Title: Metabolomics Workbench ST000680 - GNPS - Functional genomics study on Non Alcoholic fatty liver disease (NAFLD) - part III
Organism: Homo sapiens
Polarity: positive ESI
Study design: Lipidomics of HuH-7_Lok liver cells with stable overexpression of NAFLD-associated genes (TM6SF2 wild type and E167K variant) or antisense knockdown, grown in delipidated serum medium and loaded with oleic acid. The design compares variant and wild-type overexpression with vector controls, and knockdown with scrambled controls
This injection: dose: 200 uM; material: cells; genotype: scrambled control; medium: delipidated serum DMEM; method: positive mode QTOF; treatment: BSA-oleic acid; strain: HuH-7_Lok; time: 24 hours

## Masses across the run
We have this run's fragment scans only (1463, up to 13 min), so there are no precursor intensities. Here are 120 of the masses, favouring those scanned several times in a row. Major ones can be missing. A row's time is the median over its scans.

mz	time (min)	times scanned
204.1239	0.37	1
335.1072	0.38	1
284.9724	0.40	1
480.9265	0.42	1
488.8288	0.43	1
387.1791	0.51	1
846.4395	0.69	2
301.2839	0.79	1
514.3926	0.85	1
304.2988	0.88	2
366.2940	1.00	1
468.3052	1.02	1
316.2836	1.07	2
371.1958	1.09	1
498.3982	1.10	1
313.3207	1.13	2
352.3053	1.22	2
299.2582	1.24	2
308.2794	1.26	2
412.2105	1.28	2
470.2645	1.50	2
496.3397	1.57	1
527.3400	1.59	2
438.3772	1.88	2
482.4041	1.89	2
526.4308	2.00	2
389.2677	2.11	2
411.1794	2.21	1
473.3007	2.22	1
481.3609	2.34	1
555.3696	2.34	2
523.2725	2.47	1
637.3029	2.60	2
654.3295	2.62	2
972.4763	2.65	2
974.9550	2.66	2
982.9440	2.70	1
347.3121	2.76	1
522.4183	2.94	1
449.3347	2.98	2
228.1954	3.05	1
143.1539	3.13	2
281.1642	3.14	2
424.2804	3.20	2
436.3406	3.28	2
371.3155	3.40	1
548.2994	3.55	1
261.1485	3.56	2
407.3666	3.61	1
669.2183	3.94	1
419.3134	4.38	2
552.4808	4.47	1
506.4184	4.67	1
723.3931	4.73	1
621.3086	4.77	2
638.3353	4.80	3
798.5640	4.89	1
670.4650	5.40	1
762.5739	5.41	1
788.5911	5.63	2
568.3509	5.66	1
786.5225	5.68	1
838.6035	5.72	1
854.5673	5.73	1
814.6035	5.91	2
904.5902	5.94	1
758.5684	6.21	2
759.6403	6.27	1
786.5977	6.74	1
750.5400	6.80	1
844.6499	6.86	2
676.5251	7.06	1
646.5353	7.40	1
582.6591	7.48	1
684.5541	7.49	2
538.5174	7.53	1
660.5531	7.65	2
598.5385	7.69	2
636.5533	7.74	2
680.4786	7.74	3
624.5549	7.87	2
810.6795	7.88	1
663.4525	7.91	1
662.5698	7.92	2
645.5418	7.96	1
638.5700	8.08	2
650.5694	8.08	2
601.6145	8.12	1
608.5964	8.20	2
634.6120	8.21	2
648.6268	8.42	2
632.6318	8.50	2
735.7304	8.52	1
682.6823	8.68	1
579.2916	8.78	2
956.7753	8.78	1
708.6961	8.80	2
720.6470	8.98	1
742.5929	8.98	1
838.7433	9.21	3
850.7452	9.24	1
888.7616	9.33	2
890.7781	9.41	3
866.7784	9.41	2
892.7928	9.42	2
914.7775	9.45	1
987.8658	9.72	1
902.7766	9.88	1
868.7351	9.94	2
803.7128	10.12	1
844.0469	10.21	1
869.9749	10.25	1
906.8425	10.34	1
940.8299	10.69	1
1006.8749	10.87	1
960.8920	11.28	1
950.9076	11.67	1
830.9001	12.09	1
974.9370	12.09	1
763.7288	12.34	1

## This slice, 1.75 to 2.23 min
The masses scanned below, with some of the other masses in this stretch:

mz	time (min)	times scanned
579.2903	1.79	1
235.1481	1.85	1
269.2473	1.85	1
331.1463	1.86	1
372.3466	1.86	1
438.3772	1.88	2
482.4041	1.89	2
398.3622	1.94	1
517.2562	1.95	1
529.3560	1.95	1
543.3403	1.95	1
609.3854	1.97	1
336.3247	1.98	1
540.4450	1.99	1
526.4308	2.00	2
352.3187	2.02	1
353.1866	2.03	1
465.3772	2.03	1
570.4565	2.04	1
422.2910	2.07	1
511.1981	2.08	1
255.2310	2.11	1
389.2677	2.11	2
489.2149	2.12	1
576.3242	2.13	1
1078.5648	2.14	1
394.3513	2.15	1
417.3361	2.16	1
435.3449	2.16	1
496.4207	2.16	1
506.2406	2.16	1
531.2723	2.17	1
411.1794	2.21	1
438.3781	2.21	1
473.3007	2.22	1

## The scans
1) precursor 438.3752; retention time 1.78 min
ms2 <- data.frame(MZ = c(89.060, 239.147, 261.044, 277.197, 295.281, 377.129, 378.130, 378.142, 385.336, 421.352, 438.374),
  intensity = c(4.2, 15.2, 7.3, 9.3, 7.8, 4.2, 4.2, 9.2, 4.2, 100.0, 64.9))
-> Formula candidates: C27H52NOS+ 0.15. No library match.

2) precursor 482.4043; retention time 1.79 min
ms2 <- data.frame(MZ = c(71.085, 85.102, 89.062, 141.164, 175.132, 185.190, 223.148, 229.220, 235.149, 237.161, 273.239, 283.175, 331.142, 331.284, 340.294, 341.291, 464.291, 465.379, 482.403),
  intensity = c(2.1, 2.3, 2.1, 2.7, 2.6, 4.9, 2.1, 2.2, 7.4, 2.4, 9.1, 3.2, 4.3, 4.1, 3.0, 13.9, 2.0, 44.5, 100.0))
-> Likely formula C25H52O7 ([M+NH4]+, ion C25H56NO7+). This scan alone may not settle the call. Estimated probability 0.76.
Ranked candidates for C25H52O7 [M+NH4]+: 16% CCCCCCCCCCCCCOCCOCCOCCOCCOCCOCCO; 7% CCCCCCCCCCCC(C)OCCOCCOCCOCCOCCOCCO (in silico); 77% something else
Peak assignments: 71.085 C5H11+; 85.102 C6H13+; 141.164 C10H21+; 175.132 C9H19O3+; 185.190 C12H25O+; 283.175 C12H27O7+; 465.379 C25H53O7+ loss of NH3; 482.403 C25H56NO7+ precursor

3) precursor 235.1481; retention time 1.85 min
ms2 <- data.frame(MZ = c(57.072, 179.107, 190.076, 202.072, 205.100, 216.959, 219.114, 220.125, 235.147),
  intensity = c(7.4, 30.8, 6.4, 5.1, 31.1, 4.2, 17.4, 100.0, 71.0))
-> Best ion formula, uncertain: C18H19+. May be an in-source fragment. Estimated probability 0.78.
Peak assignments: 205.100 C16H13+ loss of C2H6; 220.125 C17H16+•; 235.147 C18H19+ precursor

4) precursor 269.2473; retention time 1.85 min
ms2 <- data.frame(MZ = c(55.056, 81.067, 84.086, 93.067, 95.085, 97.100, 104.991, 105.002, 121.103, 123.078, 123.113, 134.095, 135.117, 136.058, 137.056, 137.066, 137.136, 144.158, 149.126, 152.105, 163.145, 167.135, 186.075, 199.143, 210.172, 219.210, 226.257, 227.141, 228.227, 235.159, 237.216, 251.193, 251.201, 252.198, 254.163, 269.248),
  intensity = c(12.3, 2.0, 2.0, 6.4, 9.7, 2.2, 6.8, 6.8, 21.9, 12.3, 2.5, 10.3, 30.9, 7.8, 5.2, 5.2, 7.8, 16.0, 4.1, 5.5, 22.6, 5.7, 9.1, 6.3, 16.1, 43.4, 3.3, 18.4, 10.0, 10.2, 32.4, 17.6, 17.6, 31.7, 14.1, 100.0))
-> A weak lead: FA 16:1 methyl ester, C17H32O2, [M+H]+.

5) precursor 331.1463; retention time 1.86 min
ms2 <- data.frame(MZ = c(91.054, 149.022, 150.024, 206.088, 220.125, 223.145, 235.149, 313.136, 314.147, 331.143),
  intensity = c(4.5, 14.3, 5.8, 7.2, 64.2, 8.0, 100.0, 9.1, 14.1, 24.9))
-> Formula candidates: C18H23N2O2S+ 0.61. If right, neutral C18H22N2O2S, [M+H]+. If C18H23N2O2S+: assigned product ions: 313.136 C18H21N2OS+, 235.149 C18H19+, 223.145 C12H19N2O2+, 91.054 C7H7+. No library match.

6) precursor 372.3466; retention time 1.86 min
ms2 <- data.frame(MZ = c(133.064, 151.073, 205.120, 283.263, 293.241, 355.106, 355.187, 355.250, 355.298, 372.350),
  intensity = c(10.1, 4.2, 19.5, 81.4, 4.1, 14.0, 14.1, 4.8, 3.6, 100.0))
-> Formula candidates: C22H46NO3+ 0.32. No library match.

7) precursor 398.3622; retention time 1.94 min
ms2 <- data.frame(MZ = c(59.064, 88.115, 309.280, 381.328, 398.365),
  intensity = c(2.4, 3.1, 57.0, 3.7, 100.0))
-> Formula candidates: C24H48NO3+ 0.69. If right, neutral C24H47NO3, [M+H]+. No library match.

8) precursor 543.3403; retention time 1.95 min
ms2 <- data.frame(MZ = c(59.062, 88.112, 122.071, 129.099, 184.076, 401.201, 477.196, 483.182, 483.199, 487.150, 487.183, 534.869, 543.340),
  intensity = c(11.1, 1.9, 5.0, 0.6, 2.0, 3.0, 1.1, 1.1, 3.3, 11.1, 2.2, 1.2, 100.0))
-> By mass alone: 122.071 C6H8N3+, 88.112 C5H14N+. No confident formula. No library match.

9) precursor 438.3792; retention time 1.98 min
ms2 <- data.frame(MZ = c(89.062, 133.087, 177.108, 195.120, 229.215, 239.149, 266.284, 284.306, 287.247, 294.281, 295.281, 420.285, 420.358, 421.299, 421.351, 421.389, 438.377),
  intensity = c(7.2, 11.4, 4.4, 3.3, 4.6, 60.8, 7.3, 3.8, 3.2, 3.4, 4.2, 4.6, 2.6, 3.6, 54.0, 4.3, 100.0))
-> Likely formula C23H48O6 ([M+NH4]+, ion C23H52NO6+). This scan alone may not settle the call. Estimated probability 0.81.
Peak assignments: 229.215 C14H29O2+; 239.149 C10H23O6+; 421.351 C23H49O6+ loss of NH3; 438.377 C23H52NO6+ precursor

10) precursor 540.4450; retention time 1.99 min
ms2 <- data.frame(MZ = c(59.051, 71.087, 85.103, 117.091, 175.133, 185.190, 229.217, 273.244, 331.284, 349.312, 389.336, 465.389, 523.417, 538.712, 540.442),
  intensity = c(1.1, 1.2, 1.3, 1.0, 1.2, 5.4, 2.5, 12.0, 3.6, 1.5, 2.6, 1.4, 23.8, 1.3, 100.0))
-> Formula candidates: C32H62NO3S+ 0.11. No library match.

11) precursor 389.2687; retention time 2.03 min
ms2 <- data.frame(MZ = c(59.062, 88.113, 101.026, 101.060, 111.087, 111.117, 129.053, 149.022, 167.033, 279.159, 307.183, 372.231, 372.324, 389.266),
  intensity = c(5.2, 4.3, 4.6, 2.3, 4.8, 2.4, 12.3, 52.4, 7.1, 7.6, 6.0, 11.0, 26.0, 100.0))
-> Likely formula C24H36O4 ([M+H]+, ion C24H37O4+). This scan alone may not settle the call. Estimated probability 0.82.
Ranked candidates for C24H36O4 [M+H]+: 8% 4-O-(2-cyclohexylethyl) 1-O-octyl benzene-1,4-dicarboxylate, CCCCCCCCOC(=O)c1ccc(C(=O)OCCC2CCCCC2)cc1; 7% 2-hexadec-15-enoxycarbonylbenzoic acid, C=CCCCCCCCCCCCCCCOC(=O)c1ccccc1C(=O)O; 6% 2-O-(2-ethylcyclohexyl) 1-O-octyl benzene-1,2-dicarboxylate, CCCCCCCCOC(=O)c1ccccc1C(=O)OC1CCCCC1CC; 3% 2-O-(2-cyclohexylethyl) 1-O-octyl benzene-1,2-dicarboxylate, CCCCCCCCOC(=O)c1ccccc1C(=O)OCCC1CCCCC1; 76% something else
Peak assignments: 101.060 C5H9O2+; 111.117 C8H15+; 149.022 C8H5O3+; 167.033 C8H7O4+; 279.159 C16H23O4+; 389.266 C24H37O4+ precursor

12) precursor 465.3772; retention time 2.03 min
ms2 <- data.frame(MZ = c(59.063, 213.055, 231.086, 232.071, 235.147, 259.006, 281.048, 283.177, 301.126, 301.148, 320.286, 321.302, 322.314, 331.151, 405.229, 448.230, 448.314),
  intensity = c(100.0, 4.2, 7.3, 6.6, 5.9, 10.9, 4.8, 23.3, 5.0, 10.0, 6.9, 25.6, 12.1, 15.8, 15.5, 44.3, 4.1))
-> Composition C25H53O7+; not identified further. Another ion of the same compound would help confirm this.

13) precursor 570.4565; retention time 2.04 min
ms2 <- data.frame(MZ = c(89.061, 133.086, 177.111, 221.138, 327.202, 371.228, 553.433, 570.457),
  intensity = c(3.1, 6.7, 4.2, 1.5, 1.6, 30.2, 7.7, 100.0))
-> Likely formula C29H60O9 ([M+NH4]+, ion C29H64NO9+). Estimated probability 0.96.
Ranked candidates for C29H60O9 [M+NH4]+: 23% CCCCCCCCCCCC(C)OCCOCCOCCOCCOCCOCCOCCOCCO; 6% CCCCCCCCCCCCCOCCOCCOCCOCCOCCOCCOCCOCCO; 3% CCCCCCC(CCCCCC)OCCOCCOCCOCCOCCOCCOCCOCCO (in silico); 68% something else
Peak assignments: 89.061 C4H9O2+; 133.086 C6H13O3+; 177.111 C8H17O4+; 221.138 C10H21O5+; 327.202 C14H31O8+; 371.228 C16H35O9+; 553.433 C29H61O9+ loss of NH3; 570.457 C29H64NO9+ precursor

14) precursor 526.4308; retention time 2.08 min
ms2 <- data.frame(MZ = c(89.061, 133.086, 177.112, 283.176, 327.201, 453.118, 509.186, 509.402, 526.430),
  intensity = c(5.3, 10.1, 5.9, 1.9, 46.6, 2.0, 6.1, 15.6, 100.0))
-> Likely formula C27H56O8 ([M+NH4]+, ion C27H60NO8+). Estimated probability 0.92.
Peak assignments: 283.176 C12H27O7+; 327.201 C14H31O8+; 509.402 C27H57O8+ loss of NH3; 526.430 C27H60NO8+ precursor

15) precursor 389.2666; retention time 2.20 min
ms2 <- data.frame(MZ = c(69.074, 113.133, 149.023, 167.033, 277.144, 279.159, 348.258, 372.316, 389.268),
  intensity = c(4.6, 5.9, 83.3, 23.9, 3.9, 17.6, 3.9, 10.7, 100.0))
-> Likely formula C24H36O4 ([M+H]+, ion C24H37O4+). Estimated probability 0.92.
Ranked candidates for C24H36O4 [M+H]+: 10% 4-O-(2-cyclohexylethyl) 1-O-octyl benzene-1,4-dicarboxylate, CCCCCCCCOC(=O)c1ccc(C(=O)OCCC2CCCCC2)cc1; 9% 2-hexadec-15-enoxycarbonylbenzoic acid, C=CCCCCCCCCCCCCCCOC(=O)c1ccccc1C(=O)O; 8% 2-O-(2-ethylcyclohexyl) 1-O-octyl benzene-1,2-dicarboxylate, CCCCCCCCOC(=O)c1ccccc1C(=O)OC1CCCCC1CC; 3% 2-O-(2-cyclohexylethyl) 1-O-octyl benzene-1,2-dicarboxylate, CCCCCCCCOC(=O)c1ccccc1C(=O)OCCC1CCCCC1; 70% something else
Peak assignments: 113.133 C8H17+; 149.023 C8H5O3+; 167.033 C8H7O4+; 277.144 C16H21O4+; 279.159 C16H23O4+; 389.268 C24H37O4+ precursor

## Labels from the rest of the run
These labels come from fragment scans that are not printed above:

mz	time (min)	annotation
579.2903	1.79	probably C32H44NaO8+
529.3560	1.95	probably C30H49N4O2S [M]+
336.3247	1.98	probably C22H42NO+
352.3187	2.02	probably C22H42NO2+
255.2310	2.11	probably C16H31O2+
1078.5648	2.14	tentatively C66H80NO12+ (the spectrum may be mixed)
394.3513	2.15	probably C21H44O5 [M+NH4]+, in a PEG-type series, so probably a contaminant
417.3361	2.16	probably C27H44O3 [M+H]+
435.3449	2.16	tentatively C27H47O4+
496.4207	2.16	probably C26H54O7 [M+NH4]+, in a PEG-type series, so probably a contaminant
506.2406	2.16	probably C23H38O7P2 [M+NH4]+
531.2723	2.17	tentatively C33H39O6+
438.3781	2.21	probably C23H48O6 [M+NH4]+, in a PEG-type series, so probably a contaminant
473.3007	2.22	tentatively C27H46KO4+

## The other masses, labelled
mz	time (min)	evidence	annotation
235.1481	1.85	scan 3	tentatively C18H19+
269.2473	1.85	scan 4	tentatively FA 16:1 methyl ester, C17H32O2 [M+H]+
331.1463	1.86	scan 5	unassigned
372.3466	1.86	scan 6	unassigned
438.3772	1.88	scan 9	probably C23H48O6 [M+NH4]+, in a PEG-type series, so probably a contaminant
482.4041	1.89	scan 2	probably C25H52O7 [M+NH4]+, in a PEG-type series, so probably a contaminant
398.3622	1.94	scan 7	unassigned
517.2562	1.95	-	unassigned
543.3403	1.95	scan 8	unassigned
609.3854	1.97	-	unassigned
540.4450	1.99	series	likely a PEG-type polymer or detergent, in a series 44.026 Da apart in neutral mass
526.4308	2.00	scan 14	probably C27H56O8 [M+NH4]+, in a PEG-type series, so probably a contaminant
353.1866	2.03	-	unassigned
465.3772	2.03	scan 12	probably C25H53O7+
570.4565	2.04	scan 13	probably C29H60O9 [M+NH4]+, in a PEG-type series, so probably a contaminant
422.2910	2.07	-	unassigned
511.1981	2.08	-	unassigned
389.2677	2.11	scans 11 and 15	probably C24H36O4 [M+H]+
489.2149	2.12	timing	probably [M+H]+ of the molecule that gives 506.2406 (C23H38O7P2)
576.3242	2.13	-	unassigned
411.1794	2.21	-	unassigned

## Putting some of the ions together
- At 2.16 min, 2 masses probably come from one molecule, C23H38O7P2: 506.2406 [M+NH4]+ and 489.2149 [M+H]+.